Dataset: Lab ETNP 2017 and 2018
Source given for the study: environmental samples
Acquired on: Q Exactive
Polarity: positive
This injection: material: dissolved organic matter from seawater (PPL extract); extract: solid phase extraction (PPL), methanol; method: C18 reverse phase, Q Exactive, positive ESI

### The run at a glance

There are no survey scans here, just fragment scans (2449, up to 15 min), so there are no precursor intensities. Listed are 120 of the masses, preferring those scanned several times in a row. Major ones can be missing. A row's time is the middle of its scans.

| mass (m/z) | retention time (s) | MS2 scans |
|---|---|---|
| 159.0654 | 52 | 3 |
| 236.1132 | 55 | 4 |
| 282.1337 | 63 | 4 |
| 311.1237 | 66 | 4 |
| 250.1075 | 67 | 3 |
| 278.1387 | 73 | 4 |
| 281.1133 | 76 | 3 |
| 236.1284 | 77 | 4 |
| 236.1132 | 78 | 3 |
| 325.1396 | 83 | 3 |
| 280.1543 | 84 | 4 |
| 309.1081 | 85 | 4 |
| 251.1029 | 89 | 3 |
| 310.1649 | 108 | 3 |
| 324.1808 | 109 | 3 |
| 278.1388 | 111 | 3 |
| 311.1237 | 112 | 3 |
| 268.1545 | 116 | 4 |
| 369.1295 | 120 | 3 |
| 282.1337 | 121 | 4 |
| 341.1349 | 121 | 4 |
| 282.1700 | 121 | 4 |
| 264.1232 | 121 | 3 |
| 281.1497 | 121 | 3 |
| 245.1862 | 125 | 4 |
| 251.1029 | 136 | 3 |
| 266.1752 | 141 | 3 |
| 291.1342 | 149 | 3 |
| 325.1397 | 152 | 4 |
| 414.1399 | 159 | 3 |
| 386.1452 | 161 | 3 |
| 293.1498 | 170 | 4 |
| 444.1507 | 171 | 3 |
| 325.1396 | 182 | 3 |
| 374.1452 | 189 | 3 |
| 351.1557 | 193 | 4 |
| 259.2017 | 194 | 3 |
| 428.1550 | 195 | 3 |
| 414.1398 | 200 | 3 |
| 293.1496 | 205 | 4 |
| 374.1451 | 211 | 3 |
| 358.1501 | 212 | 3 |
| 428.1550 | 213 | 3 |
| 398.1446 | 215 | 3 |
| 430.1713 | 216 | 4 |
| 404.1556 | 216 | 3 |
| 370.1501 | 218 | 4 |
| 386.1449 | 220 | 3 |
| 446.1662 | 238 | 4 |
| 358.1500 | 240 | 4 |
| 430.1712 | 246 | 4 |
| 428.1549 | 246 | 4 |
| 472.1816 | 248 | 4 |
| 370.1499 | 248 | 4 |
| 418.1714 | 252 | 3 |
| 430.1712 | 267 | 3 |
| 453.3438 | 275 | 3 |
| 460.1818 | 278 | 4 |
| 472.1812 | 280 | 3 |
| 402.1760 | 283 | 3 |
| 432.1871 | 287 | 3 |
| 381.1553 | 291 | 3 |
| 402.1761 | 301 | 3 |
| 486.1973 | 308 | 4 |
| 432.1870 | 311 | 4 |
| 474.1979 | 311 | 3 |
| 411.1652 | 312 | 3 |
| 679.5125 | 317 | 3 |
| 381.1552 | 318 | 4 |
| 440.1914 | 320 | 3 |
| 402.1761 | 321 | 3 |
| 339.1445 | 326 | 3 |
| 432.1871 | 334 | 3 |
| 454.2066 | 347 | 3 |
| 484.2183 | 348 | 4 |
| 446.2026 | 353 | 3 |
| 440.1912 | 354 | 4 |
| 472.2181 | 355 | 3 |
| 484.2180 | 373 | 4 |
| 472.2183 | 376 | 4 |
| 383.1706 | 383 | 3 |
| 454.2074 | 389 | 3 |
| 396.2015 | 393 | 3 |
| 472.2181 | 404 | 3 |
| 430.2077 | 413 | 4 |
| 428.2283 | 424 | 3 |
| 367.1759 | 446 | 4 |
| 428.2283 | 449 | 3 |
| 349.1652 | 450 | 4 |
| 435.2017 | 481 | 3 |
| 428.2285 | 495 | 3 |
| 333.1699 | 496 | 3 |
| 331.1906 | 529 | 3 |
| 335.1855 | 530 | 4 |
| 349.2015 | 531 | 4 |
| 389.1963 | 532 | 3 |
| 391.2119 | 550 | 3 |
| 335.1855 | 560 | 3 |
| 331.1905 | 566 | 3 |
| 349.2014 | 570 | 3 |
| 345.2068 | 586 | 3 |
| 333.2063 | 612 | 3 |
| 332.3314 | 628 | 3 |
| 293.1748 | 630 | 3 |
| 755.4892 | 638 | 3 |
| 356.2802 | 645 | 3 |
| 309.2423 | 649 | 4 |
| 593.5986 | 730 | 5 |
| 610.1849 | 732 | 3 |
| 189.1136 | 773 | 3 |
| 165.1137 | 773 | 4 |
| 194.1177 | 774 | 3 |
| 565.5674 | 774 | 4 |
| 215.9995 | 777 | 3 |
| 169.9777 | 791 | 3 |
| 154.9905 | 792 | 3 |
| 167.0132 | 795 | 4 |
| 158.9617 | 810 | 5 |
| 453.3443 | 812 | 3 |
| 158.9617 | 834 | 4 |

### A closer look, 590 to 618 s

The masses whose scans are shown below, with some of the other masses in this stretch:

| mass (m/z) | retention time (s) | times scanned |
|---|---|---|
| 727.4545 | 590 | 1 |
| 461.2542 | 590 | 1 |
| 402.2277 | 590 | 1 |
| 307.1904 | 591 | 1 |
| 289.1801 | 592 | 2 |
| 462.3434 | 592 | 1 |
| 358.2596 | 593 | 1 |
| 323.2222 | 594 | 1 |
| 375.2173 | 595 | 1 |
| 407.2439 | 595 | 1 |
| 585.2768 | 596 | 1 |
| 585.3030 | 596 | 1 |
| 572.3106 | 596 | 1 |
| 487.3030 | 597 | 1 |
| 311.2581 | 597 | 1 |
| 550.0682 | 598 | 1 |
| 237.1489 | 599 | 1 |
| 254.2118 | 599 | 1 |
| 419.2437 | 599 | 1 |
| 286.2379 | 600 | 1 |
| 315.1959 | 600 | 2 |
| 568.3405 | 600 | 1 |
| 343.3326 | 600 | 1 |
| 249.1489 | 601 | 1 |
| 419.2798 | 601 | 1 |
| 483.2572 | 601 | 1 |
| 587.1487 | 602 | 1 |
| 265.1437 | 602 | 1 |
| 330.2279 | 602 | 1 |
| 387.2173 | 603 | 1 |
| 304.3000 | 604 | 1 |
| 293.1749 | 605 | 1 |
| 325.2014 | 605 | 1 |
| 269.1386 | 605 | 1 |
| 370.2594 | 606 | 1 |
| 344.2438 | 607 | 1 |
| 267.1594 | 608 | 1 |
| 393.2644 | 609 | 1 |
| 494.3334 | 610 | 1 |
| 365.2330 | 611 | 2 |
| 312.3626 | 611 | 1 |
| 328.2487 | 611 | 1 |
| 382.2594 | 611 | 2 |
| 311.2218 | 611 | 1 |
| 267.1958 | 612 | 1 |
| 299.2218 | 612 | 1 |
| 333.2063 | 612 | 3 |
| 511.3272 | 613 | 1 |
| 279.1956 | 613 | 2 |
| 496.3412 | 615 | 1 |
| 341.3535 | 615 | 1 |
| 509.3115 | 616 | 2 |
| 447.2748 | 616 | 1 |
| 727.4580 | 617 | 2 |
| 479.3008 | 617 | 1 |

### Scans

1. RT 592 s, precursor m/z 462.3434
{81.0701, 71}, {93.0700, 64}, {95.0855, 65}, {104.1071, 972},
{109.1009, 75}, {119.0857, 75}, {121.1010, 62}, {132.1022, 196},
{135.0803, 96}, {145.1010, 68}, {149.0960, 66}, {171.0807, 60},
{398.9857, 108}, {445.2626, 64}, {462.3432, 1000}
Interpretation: [M+H]+ of C24H47NO7; a weak lead is LDGCC 14:0, CCCCCCCCCCCCCC(=O)OCC(O)COC(OCC[N+](C)(C)C)C(=O)[O-] or something close to it.
Candidates for C24H47NO7 [M+H]+, with the chance of each:
- LDGCC 14:0, CCCCCCCCCCCCCC(=O)OCC(O)COC(OCC[N+](C)(C)C)C(=O)[O-]: 0.42
- something else: 0.58
Peak assignments:
- 81.0701 = C6H9+
- 93.0700 = C7H9+
- 95.0855 = C7H11+
- 104.1071 = C5H14NO+
- 109.1009 = C8H13+
- 119.0857 = C9H11+
- 121.1010 = C9H13+
- 132.1022 = C6H14NO2+
- 135.0803 = C9H11O+
- 145.1010 = C11H13+
- 149.0960 = C10H13O+
- 171.0807 = C12H11O+
- 462.3432 = precursor

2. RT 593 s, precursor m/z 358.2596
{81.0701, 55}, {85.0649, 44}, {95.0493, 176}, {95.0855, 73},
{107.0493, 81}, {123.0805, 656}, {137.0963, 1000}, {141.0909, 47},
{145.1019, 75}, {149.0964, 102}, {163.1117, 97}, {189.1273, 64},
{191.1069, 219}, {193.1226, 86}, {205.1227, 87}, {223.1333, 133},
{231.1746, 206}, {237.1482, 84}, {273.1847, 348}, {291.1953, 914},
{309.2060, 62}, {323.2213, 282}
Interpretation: Ion C19H36NO5+, likely [M+NH4]+ of C19H32O5; structure open.
Peak assignments:
- 81.0701 = C6H9+
- 85.0649 = C5H9O+
- 95.0493 = C6H7O+
- 95.0855 = C7H11+
- 107.0493 = C7H7O+
- 123.0805 = C8H11O+
- 137.0963 = C9H13O+
- 141.0909 = C8H13O2+
- 145.1019 = C11H13+
- 149.0964 = C10H13O+
- 163.1117 = C11H15O+
- 189.1273 = C13H17O+
- 191.1069 = C12H15O2+
- 193.1226 = C12H17O2+
- 231.1746 = C16H23O+
- 273.1847 = C18H25O2+
- 291.1953 = C18H27O3+
- 309.2060 = C18H29O4+
- 323.2213 = C19H31O4+ loss of H2O + NH3

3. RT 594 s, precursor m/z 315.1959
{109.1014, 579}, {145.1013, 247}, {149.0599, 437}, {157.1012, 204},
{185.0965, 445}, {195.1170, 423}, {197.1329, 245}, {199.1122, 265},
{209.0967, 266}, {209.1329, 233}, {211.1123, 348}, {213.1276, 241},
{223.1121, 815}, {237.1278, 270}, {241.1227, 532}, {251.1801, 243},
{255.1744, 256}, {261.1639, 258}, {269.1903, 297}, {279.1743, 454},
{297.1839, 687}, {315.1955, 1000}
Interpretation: Composition C20H27O3+; not identified further.
Peak assignments:
- 109.1014 = C8H13+
- 145.1013 = C11H13+ loss of C9H14O3
- 149.0599 = C9H9O2+ loss of C11H18O
- 157.1012 = C12H13+ loss of C8H14O3
- 185.0965 = C13H13O+ loss of C7H14O2
- 195.1170 = C15H15+ loss of C5H12O3
- 197.1329 = C15H17+ loss of C5H10O3
- 199.1122 = C14H15O+ loss of C6H12O2
- 209.1329 = C16H17+ loss of C4H10O3
- 211.1123 = C15H15O+ loss of C5H12O2
- 213.1276 = C15H17O+ loss of C5H10O2
- 237.1278 = C17H17O+
- 241.1227 = C16H17O2+ loss of C4H10O
- 251.1801 = C19H23+ loss of CH2O2 + H2O
- 255.1744 = C18H23O+ loss of C2H4O2
- 261.1639 = C20H21+ loss of 3 H2O
- 269.1903 = C19H25O+ loss of CH2O2
- 279.1743 = C20H23O+ loss of 2 H2O
- 297.1839 = C20H25O2+ loss of H2O
- 315.1955 = precursor

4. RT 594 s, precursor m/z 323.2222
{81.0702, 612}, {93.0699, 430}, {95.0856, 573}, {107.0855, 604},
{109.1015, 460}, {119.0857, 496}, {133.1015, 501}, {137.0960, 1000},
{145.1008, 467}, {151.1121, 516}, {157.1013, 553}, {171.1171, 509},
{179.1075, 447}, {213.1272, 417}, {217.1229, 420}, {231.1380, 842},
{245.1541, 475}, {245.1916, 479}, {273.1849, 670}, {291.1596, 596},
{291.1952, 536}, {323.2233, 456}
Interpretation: Appears at about the same time as scan 2, and the two masses fit one molecule, C19H32O5, as [M+NH4]+ there and [M+H-H2O]+ here. That would make the ion C19H31O4+.
Peak assignments:
- 81.0702 = C6H9+
- 93.0699 = C7H9+
- 95.0856 = C7H11+
- 107.0855 = C8H11+
- 109.1015 = C8H13+
- 119.0857 = C9H11+
- 133.1015 = C10H13+ loss of C9H18O4
- 137.0960 = C9H13O+ loss of C10H18O3
- 145.1008 = C11H13+ loss of C8H18O4
- 151.1121 = C10H15O+ loss of C9H16O3
- 157.1013 = C12H13+
- 171.1171 = C13H15+
- 179.1075 = C11H15O2+ loss of C8H16O2
- 245.1541 = C16H21O2+
- 273.1849 = C18H25O2+
- 291.1952 = C18H27O3+ loss of CH4O
- 323.2233 = precursor

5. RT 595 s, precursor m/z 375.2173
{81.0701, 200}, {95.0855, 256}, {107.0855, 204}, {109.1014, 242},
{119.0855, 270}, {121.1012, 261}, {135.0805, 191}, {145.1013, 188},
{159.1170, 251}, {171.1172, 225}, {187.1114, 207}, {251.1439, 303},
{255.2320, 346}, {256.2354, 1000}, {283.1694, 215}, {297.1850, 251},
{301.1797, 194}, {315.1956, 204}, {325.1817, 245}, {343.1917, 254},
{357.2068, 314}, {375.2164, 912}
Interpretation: Composition C22H31O5+; not identified further.
Candidates, with the chance of each:
- COC1=CC(C)C2CC3OC(=O)CC4C(C)=C(OC)CC(C2(C)C1=O)C34C as [M+H]+: 0.19
- Nigakilactone B, COC1=CC(C)C2CC3OC(=O)CC4C(C)C(OC)C(O)C(C2(C)C1=O)C34C as [M+H-H2O]+: 0.03
- something else: 0.78
Peak assignments:
- 81.0701 = C6H9+
- 95.0855 = C7H11+
- 107.0855 = C8H11+
- 109.1014 = C8H13+
- 119.0855 = C9H11+
- 121.1012 = C9H13+
- 135.0805 = C9H11O+
- 145.1013 = C11H13+
- 159.1170 = C12H15+
- 171.1172 = C13H15+
- 187.1114 = C13H15O+ loss of C9H16O4
- 283.1694 = C19H23O2+ loss of C3H8O3
- 297.1850 = C20H25O2+ loss of C2H6O3
- 301.1797 = C19H25O3+ loss of C3H6O2
- 315.1956 = C20H27O3+ loss of C2H4O2
- 343.1917 = C21H27O4+ loss of CH4O
- 357.2068 = C22H29O4+ loss of H2O
- 375.2164 = precursor

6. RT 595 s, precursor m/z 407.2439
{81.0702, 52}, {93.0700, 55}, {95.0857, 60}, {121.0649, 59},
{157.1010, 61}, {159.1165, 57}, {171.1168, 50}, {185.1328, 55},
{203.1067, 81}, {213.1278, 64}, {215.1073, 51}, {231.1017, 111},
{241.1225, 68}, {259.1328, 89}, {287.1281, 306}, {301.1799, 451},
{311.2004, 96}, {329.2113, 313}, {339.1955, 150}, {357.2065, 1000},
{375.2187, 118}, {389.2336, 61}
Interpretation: Ion C23H35O6+, likely [M+H]+ of C23H34O6; structure open.
Peak assignments:
- 81.0702 = C6H9+
- 93.0700 = C7H9+
- 95.0857 = C7H11+
- 121.0649 = C8H9O+
- 157.1010 = C12H13+
- 159.1165 = C12H15+
- 171.1168 = C13H15+
- 185.1328 = C14H17+
- 203.1067 = C13H15O2+
- 213.1278 = C15H17O+ loss of C8H18O5
- 215.1073 = C14H15O2+ loss of C9H20O4
- 231.1017 = C14H15O3+ loss of C9H20O3
- 259.1328 = C16H19O3+ loss of C7H16O3
- 301.1799 = C19H25O3+ loss of C4H10O3
- 311.2004 = C21H27O2+
- 329.2113 = C21H29O3+ loss of C2H6O3
- 339.1955 = C22H27O3+
- 357.2065 = C22H29O4+
- 389.2336 = C23H33O5+ loss of H2O

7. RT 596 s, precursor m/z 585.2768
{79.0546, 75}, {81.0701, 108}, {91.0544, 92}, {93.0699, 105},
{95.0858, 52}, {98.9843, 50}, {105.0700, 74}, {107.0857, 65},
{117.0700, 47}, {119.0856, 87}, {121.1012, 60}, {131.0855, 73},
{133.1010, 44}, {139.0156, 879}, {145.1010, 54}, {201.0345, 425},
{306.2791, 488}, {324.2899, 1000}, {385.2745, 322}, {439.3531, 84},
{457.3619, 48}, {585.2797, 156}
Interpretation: By mass alone: 145.1010 C11H13+, 131.0855 C10H11+, 121.1012 C9H13+, 119.0856 C9H11+, 107.0857 C8H11+, 105.0700 C8H9+, 95.0858 C7H11+, 93.0699 C7H9+, 91.0544 C7H7+, 81.0701 C6H9+, 79.0546 C6H7+.

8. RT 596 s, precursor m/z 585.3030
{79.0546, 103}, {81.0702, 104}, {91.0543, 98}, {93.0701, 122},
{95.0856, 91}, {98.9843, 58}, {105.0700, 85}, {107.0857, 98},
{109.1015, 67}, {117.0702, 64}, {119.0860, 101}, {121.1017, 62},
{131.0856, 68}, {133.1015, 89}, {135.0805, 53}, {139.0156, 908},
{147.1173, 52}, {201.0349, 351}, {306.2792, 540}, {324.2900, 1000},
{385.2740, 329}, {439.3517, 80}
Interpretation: By mass alone: 147.1173 C11H15+, 135.0805 C9H11O+, 133.1015 C10H13+, 131.0856 C10H11+, 121.1017 C9H13+, 119.0860 C9H11+, 117.0702 C9H9+, 109.1015 C8H13+, 107.0857 C8H11+, 105.0700 C8H9+, 95.0856 C7H11+, 93.0701 C7H9+, 91.0543 C7H7+, 81.0702 C6H9+, 79.0546 C6H7+.

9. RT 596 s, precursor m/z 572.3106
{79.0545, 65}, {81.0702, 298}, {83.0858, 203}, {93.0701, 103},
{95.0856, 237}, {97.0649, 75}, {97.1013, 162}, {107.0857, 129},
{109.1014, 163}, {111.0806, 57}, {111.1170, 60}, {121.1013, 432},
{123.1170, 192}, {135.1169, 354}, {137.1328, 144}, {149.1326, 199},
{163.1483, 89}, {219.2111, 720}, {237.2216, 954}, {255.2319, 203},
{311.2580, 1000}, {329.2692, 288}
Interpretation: Likely the lipid SQMG 16:1 (C25H46O11S, [M+NH4]+).
Peak assignments:
- 79.0545 = C6H7+
- 81.0702 = C6H9+
- 83.0858 = C6H11+
- 93.0701 = C7H9+
- 95.0856 = C7H11+
- 97.0649 = C6H9O+
- 97.1013 = C7H13+
- 107.0857 = C8H11+
- 109.1014 = C8H13+
- 111.0806 = C7H11O+
- 111.1170 = C8H15+
- 121.1013 = C9H13+
- 123.1170 = C9H15+
- 135.1169 = C10H15+
- 137.1328 = C10H17+
- 149.1326 = C11H17+
- 163.1483 = C12H19+
- 219.2111 = C16H27+
- 237.2216 = C16H29O+
- 255.2319 = C16H31O2+
- 311.2580 = C19H35O3+
- 329.2692 = C19H37O4+

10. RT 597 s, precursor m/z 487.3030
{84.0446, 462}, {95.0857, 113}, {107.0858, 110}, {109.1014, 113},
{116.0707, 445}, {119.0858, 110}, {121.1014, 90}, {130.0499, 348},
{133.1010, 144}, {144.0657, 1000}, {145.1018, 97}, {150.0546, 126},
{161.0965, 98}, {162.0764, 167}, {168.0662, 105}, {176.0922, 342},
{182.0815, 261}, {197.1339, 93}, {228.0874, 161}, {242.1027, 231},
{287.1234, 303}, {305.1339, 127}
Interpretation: Ion formula probably C24H43N2O8+.
Peak assignments:
- 84.0446 = C4H6NO+
- 95.0857 = C7H11+
- 107.0858 = C8H11+
- 109.1014 = C8H13+
- 116.0707 = C5H10NO2+
- 119.0858 = C9H11+
- 121.1014 = C9H13+
- 130.0499 = C5H8NO3+
- 133.1010 = C10H13+
- 144.0657 = C6H10NO3+
- 145.1018 = C11H13+
- 150.0546 = C8H8NO2+
- 161.0965 = C11H13O+
- 162.0764 = C6H12NO4+
- 168.0662 = C8H10NO3+
- 176.0922 = C7H14NO4+
- 182.0815 = C9H12NO3+
- 228.0874 = C10H14NO5+
- 242.1027 = C11H16NO5+
- 287.1234 = C12H19N2O6+
- 305.1339 = C12H21N2O7+ loss of C12H22O

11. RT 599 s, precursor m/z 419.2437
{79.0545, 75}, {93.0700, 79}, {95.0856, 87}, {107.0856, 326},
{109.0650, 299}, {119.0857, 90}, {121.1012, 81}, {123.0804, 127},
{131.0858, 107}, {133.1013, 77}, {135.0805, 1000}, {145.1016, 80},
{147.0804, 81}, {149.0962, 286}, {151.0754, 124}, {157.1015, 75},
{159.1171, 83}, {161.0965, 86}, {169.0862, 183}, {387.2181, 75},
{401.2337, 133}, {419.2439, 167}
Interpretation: Composition C24H35O6+; not identified further.
Peak assignments:
- 79.0545 = C6H7+
- 93.0700 = C7H9+
- 95.0856 = C7H11+
- 107.0856 = C8H11+
- 109.0650 = C7H9O+
- 119.0857 = C9H11+
- 121.1012 = C9H13+
- 123.0804 = C8H11O+
- 131.0858 = C10H11+
- 133.1013 = C10H13+
- 135.0805 = C9H11O+
- 145.1016 = C11H13+
- 147.0804 = C10H11O+
- 149.0962 = C10H13O+
- 151.0754 = C9H11O2+
- 157.1015 = C12H13+
- 159.1171 = C12H15+
- 161.0965 = C11H13O+
- 169.0862 = C9H13O3+
- 387.2181 = C23H31O5+ loss of CH4O
- 401.2337 = C24H33O5+ loss of H2O
- 419.2439 = precursor

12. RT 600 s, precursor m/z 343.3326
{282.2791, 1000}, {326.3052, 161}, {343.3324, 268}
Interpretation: Ion C20H43N2O2+, likely [M+H]+ of C20H42N2O2; structure open.
Peak assignments:
- 282.2791 = C18H36NO+ loss of C2H7NO
- 326.3052 = C20H40NO2+ loss of NH3
- 343.3324 = precursor

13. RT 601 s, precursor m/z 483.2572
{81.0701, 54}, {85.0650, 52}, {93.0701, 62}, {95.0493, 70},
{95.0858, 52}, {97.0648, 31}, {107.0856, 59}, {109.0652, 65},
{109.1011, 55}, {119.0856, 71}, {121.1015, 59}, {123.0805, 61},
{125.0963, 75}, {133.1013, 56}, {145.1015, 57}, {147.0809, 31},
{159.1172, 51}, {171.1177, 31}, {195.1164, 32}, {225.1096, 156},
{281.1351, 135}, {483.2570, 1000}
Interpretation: Ion C23H40NaO9+, likely [M+Na]+ of C23H40O9; structure open.
Peak assignments:
- 81.0701 = C6H9+
- 85.0650 = C5H9O+
- 93.0701 = C7H9+
- 95.0493 = C6H7O+
- 95.0858 = C7H11+
- 97.0648 = C6H9O+
- 107.0856 = C8H11+
- 109.0652 = C7H9O+
- 109.1011 = C8H13+
- 119.0856 = C9H11+
- 121.1015 = C9H13+
- 123.0805 = C8H11O+
- 125.0963 = C8H13O+
- 133.1013 = C10H13+
- 145.1015 = C11H13+
- 147.0809 = C10H11O+
- 159.1172 = C12H15+
- 171.1177 = C13H15+
- 195.1164 = C15H15+
- 225.1096 = C10H18NaO4+
- 281.1351 = C13H22NaO5+
- 483.2570 = precursor

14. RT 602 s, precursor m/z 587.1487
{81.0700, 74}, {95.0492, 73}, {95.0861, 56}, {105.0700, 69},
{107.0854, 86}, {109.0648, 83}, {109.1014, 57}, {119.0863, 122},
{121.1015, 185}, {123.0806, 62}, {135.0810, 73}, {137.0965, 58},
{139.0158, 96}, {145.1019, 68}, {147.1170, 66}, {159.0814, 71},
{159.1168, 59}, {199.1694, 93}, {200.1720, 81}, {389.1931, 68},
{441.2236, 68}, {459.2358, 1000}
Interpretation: By mass alone: 159.1168 C12H15+, 147.1170 C11H15+, 145.1019 C11H13+, 137.0965 C9H13O+, 135.0810 C9H11O+, 123.0806 C8H11O+, 121.1015 C9H13+, 119.0863 C9H11+, 109.1014 C8H13+, 109.0648 C7H9O+, 107.0854 C8H11+, 105.0700 C8H9+, 95.0861 C7H11+, 95.0492 C6H7O+, 81.0700 C6H9+.

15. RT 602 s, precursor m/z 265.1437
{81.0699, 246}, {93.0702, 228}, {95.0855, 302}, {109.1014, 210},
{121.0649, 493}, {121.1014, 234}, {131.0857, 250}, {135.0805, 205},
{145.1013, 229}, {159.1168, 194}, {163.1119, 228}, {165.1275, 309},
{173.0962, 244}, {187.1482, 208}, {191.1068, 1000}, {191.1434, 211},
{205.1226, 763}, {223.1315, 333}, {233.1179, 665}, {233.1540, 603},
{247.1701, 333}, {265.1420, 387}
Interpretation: Ion C15H21O4+, likely [M+H]+ of C15H20O4; structure open.
Peak assignments:
- 81.0699 = C6H9+ loss of C9H12O4
- 93.0702 = C7H9+ loss of C8H12O4
- 95.0855 = C7H11+ loss of C8H10O4
- 109.1014 = C8H13+ loss of C7H8O4
- 121.0649 = C8H9O+ loss of C7H12O3
- 121.1014 = C9H13+ loss of C6H8O4
- 131.0857 = C10H11+ loss of C5H10O4
- 135.0805 = C9H11O+ loss of C6H10O3
- 145.1013 = C11H13+ loss of C4H8O4
- 159.1168 = C12H15+ loss of C3H6O4
- 163.1119 = C11H15O+ loss of C4H6O3
- 165.1275 = C11H17O+ loss of C4H4O3
- 173.0962 = C12H13O+ loss of C3H8O3
- 187.1482 = C14H19+ loss of CH2O4
- 191.1068 = C12H15O2+ loss of C3H6O2
- 191.1434 = C13H19O+ loss of C2H2O3
- 205.1226 = C13H17O2+ loss of C2H4O2
- 233.1179 = C14H17O3+ loss of CH4O
- 265.1420 = precursor

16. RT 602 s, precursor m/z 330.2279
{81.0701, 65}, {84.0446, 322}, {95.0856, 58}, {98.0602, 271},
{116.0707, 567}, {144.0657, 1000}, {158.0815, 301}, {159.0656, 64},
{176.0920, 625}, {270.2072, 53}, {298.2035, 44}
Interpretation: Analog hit: aminoadipic-acid-C10:0 | CCCCCCCCCC(=O)NC(CCCC(=O)O)C(=O)O | [M+H]+ | delta +14.0157 | +CH2. (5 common, 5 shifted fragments) Ion C17H32NO5+, neutral C17H31NO5. Suggests one more CH2 (methylated form or homolog). The link is tentative.
Peak assignments:
- 81.0701 = C6H9+
- 84.0446 = C4H6NO+
- 95.0856 = C7H11+
- 98.0602 = C5H8NO+
- 116.0707 = C5H10NO2+
- 144.0657 = C6H10NO3+ loss of C11H22O2
- 158.0815 = C7H12NO3+ loss of C10H20O2
- 159.0656 = C7H11O4+ loss of C10H21NO
- 176.0920 = C7H14NO4+ loss of C10H18O

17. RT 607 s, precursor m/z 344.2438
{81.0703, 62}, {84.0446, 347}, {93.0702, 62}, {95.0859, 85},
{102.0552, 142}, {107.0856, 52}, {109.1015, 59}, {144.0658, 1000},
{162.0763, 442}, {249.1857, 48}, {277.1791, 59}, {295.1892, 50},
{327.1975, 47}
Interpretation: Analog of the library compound (CCCCCCCCCCCCC(=O)NC(CCCC(=O)O)C(=O)O); mass difference -14.0157, -CH2. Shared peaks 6, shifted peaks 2. Ion C18H34NO5+, neutral C18H33NO5. The formula is firmer than the structure.
Peak assignments:
- 81.0703 = C6H9+
- 84.0446 = C4H6NO+
- 95.0859 = C7H11+
- 102.0552 = C4H8NO2+
- 109.1015 = C8H13+
- 144.0658 = C6H10NO3+
- 162.0763 = C6H12NO4+ loss of C12H22O

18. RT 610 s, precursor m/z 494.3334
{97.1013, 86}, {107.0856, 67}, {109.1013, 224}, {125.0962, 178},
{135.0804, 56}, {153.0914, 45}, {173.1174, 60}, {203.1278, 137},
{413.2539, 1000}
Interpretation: Ion C24H48NO9+, likely [M+NH4]+ of C24H44O9; structure open.
Peak assignments:
- 97.1013 = C7H13+
- 107.0856 = C8H11+
- 109.1013 = C8H13+
- 125.0962 = C8H13O+
- 135.0804 = C9H11O+
- 153.0914 = C9H13O2+
- 173.1174 = C9H17O3+
- 203.1278 = C10H19O4+
- 413.2539 = C22H37O7+

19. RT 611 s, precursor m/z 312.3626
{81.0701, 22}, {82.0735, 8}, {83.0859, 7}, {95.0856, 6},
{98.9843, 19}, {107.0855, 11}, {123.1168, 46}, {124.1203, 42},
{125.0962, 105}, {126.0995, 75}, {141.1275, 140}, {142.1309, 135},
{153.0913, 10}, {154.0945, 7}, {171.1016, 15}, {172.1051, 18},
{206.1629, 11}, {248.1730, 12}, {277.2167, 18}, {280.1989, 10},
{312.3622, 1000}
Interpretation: By mass alone: 107.0855 C8H11+, 81.0701 C6H9+.

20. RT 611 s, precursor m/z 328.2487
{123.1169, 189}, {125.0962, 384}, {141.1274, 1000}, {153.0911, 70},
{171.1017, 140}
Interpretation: Composition C18H34NO4+; not identified further.
Peak assignments:
- 123.1169 = C9H15+
- 125.0962 = C8H13O+
- 141.1274 = C9H17O+ loss of C9H17NO3
- 153.0911 = C9H13O2+ loss of C9H21NO2
- 171.1017 = C9H15O3+ loss of C9H19NO

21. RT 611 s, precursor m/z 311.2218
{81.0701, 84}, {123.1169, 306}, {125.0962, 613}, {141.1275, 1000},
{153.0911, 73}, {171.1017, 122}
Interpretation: Ion formula probably C18H31O4+.
Peak assignments:
- 81.0701 = C6H9+
- 123.1169 = C9H15+ loss of C9H16O4
- 125.0962 = C8H13O+ loss of C10H18O3
- 141.1275 = C9H17O+ loss of C9H14O3
- 153.0911 = C9H13O2+ loss of C9H18O2
- 171.1017 = C9H15O3+ loss of C9H16O

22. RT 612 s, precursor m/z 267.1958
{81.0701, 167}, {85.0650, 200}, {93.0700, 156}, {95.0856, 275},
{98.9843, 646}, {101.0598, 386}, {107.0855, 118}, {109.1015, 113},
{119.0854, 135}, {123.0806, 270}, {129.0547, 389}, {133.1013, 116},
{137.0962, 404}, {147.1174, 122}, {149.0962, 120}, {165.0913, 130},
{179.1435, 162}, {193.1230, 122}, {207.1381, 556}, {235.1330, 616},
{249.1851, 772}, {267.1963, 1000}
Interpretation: Composition C16H27O3+; not identified further.
Peak assignments:
- 81.0701 = C6H9+ loss of C10H18O3
- 85.0650 = C5H9O+ loss of C11H18O2
- 93.0700 = C7H9+ loss of C9H18O3
- 95.0856 = C7H11+ loss of C9H16O3
- 101.0598 = C5H9O2+ loss of C11H18O
- 107.0855 = C8H11+ loss of C8H16O3
- 109.1015 = C8H13+ loss of C8H14O3
- 119.0854 = C9H11+ loss of C7H16O3
- 123.0806 = C8H11O+ loss of C8H16O2
- 129.0547 = C6H9O3+ loss of C10H18
- 133.1013 = C10H13+ loss of C6H14O3
- 137.0962 = C9H13O+ loss of C7H14O2
- 147.1174 = C11H15+ loss of C5H12O3
- 149.0962 = C10H13O+ loss of C6H14O2
- 165.0913 = C10H13O2+ loss of C6H14O
- 179.1435 = C12H19O+ loss of C4H8O2
- 193.1230 = C12H17O2+ loss of C4H10O
- 207.1381 = C13H19O2+ loss of C3H8O
- 249.1851 = C16H25O2+ loss of H2O
- 267.1963 = precursor

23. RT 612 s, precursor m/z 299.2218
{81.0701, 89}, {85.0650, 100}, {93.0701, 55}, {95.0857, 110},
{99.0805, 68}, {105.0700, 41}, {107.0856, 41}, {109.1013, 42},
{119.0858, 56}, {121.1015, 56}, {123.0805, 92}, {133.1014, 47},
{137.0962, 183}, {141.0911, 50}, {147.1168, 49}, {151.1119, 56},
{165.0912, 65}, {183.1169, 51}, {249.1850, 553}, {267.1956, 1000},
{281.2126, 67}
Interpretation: Ion C17H31O4+, likely [M+H]+ of C17H30O4; structure open.
Peak assignments:
- 81.0701 = C6H9+
- 85.0650 = C5H9O+
- 93.0701 = C7H9+
- 95.0857 = C7H11+
- 99.0805 = C6H11O+
- 105.0700 = C8H9+
- 107.0856 = C8H11+ loss of C9H20O4
- 109.1013 = C8H13+ loss of C9H18O4
- 119.0858 = C9H11+
- 121.1015 = C9H13+ loss of C8H18O4
- 123.0805 = C8H11O+ loss of C9H20O3
- 133.1014 = C10H13+
- 137.0962 = C9H13O+ loss of C8H18O3
- 141.0911 = C8H13O2+ loss of C9H18O2
- 147.1168 = C11H15+
- 151.1119 = C10H15O+ loss of C7H16O3
- 183.1169 = C14H15+
- 249.1850 = C16H25O2+
- 267.1956 = C16H27O3+ loss of CH4O
- 281.2126 = C17H29O3+ loss of H2O

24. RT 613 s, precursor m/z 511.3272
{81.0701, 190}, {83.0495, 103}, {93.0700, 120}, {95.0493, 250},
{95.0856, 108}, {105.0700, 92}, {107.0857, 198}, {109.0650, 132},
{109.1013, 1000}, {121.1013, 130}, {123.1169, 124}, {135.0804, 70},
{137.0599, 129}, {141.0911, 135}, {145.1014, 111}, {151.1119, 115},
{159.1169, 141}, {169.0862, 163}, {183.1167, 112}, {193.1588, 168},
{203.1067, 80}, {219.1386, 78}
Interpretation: Ion C28H47O8+, likely [M+H]+ of C28H46O8; structure open.
Peak assignments:
- 81.0701 = C6H9+
- 83.0495 = C5H7O+
- 93.0700 = C7H9+
- 95.0493 = C6H7O+
- 95.0856 = C7H11+
- 105.0700 = C8H9+
- 107.0857 = C8H11+
- 109.0650 = C7H9O+
- 109.1013 = C8H13+
- 121.1013 = C9H13+
- 123.1169 = C9H15+
- 135.0804 = C9H11O+
- 137.0599 = C8H9O2+
- 141.0911 = C8H13O2+
- 145.1014 = C11H13+
- 151.1119 = C10H15O+
- 159.1169 = C12H15+
- 169.0862 = C9H13O3+
- 183.1167 = C14H15+
- 193.1588 = C13H21O+
- 203.1067 = C13H15O2+
- 219.1386 = C14H19O2+

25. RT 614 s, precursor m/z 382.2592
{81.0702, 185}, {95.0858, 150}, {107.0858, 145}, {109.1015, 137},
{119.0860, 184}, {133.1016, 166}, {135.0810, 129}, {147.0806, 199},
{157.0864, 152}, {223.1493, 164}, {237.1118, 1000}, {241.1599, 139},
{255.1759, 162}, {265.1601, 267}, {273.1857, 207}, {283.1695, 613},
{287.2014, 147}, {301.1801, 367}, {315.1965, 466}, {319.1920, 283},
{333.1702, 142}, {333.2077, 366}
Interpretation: Ion C21H36NO5+, likely [M+NH4]+ of C21H32O5; structure open.
Peak assignments:
- 81.0702 = C6H9+
- 95.0858 = C7H11+
- 107.0858 = C8H11+
- 109.1015 = C8H13+
- 119.0860 = C9H11+
- 133.1016 = C10H13+
- 135.0810 = C9H11O+
- 147.0806 = C10H11O+
- 157.0864 = C8H13O3+
- 237.1118 = C13H17O4+ loss of C8H19NO
- 273.1857 = C18H25O2+
- 283.1695 = C19H23O2+
- 287.2014 = C19H27O2+
- 301.1801 = C19H25O3+
- 315.1965 = C20H27O3+
- 319.1920 = C19H27O4+
- 333.2077 = C20H29O4+

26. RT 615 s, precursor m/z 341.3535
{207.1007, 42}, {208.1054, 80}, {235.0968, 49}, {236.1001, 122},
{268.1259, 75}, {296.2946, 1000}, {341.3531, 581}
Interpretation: [M+H]+ of C21H44N2O; a weak lead is N-[3-(dimethylamino)propyl]hexadecanamide, CCCCCCCCCCCCCCCC(=O)NCCCN(C)C or something close to it. Likely class: Fatty Acyls.
Peak assignments:
- 296.2946 = C19H38NO+ loss of C2H7N
- 341.3531 = precursor

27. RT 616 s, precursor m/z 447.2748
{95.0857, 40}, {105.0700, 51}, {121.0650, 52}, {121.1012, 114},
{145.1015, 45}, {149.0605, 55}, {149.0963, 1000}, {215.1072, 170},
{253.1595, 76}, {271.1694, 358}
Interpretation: Composition C26H39O6+; not identified further.
Peak assignments:
- 95.0857 = C7H11+
- 105.0700 = C8H9+
- 121.0650 = C8H9O+
- 121.1012 = C9H13+
- 145.1015 = C11H13+
- 149.0605 = C9H9O2+
- 149.0963 = C10H13O+
- 215.1072 = C14H15O2+
- 253.1595 = C18H21O+ loss of C8H18O5
- 271.1694 = C18H23O2+ loss of C8H16O4

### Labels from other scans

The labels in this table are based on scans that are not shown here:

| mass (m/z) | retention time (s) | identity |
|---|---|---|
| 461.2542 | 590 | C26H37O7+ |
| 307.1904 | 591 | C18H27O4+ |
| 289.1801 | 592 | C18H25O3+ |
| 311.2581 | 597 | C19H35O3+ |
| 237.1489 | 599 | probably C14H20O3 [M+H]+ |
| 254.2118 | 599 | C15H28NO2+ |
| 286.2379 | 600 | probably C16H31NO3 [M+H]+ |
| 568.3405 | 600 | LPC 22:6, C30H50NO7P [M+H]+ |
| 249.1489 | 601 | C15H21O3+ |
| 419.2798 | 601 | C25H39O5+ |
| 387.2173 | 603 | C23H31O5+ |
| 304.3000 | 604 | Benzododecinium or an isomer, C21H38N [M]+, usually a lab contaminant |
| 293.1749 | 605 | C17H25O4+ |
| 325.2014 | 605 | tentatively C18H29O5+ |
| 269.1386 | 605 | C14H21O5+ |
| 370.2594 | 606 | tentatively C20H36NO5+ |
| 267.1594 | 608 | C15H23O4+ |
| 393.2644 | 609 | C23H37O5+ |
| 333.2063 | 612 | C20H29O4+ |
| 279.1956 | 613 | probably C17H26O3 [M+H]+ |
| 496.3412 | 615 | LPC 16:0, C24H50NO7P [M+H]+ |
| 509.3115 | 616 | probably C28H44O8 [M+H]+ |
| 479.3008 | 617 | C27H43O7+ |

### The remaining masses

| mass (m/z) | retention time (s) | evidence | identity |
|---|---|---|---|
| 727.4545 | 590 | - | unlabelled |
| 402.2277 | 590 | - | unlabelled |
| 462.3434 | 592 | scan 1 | tentatively LDGCC 14:0 or an isomer, C24H47NO7 [M+H]+ |
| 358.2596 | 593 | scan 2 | probably C19H32O5 [M+NH4]+ |
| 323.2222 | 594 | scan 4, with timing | probably [M+H-H2O]+ of the molecule that gives 358.2596 (C19H32O5) |
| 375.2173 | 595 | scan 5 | C22H31O5+ |
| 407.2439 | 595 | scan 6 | probably C23H34O6 [M+H]+ |
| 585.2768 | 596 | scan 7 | unlabelled |
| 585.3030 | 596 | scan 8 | unlabelled |
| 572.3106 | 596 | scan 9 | likely SQMG 16:1, C25H46O11S [M+NH4]+ |
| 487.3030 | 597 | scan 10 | tentatively C24H43N2O8+ |
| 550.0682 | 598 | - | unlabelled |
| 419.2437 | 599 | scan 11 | C24H35O6+ |
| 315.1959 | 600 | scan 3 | C20H27O3+ |
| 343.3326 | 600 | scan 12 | probably C20H42N2O2 [M+H]+ |
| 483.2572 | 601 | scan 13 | probably C23H40O9 [M+Na]+ |
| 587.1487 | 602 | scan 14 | unlabelled |
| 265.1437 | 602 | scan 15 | probably C15H20O4 [M+H]+ |
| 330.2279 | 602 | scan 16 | probably C17H31NO5 [M+H]+ |
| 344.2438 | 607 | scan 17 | C18H34NO5+ |
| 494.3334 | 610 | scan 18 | probably C24H44O9 [M+NH4]+ |
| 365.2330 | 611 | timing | probably [M+H]+ of the molecule that gives 382.2594 (C21H32O5) |
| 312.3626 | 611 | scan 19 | unlabelled |
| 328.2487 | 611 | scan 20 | C18H34NO4+ |
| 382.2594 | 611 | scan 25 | probably C21H32O5 [M+NH4]+ |
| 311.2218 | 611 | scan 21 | tentatively C18H31O4+ |
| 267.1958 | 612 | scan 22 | C16H27O3+ |
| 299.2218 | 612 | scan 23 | probably C17H30O4 [M+H]+ |
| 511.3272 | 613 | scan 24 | probably C28H46O8 [M+H]+ |
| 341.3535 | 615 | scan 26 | tentatively N-[3-(dimethylamino)propyl]hexadecanamide or an isomer, C21H44N2O [M+H]+, usually a lab contaminant |
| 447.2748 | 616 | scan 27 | C26H39O6+ |
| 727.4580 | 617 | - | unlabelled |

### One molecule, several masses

- At 593 s, 2 masses probably come from one molecule, C19H32O5: 358.2596 [M+NH4]+ and 323.2222 [M+H-H2O]+.
- At 611 s, 2 masses probably come from one molecule, C21H32O5: 382.2594 [M+NH4]+ and 365.2330 [M+H]+.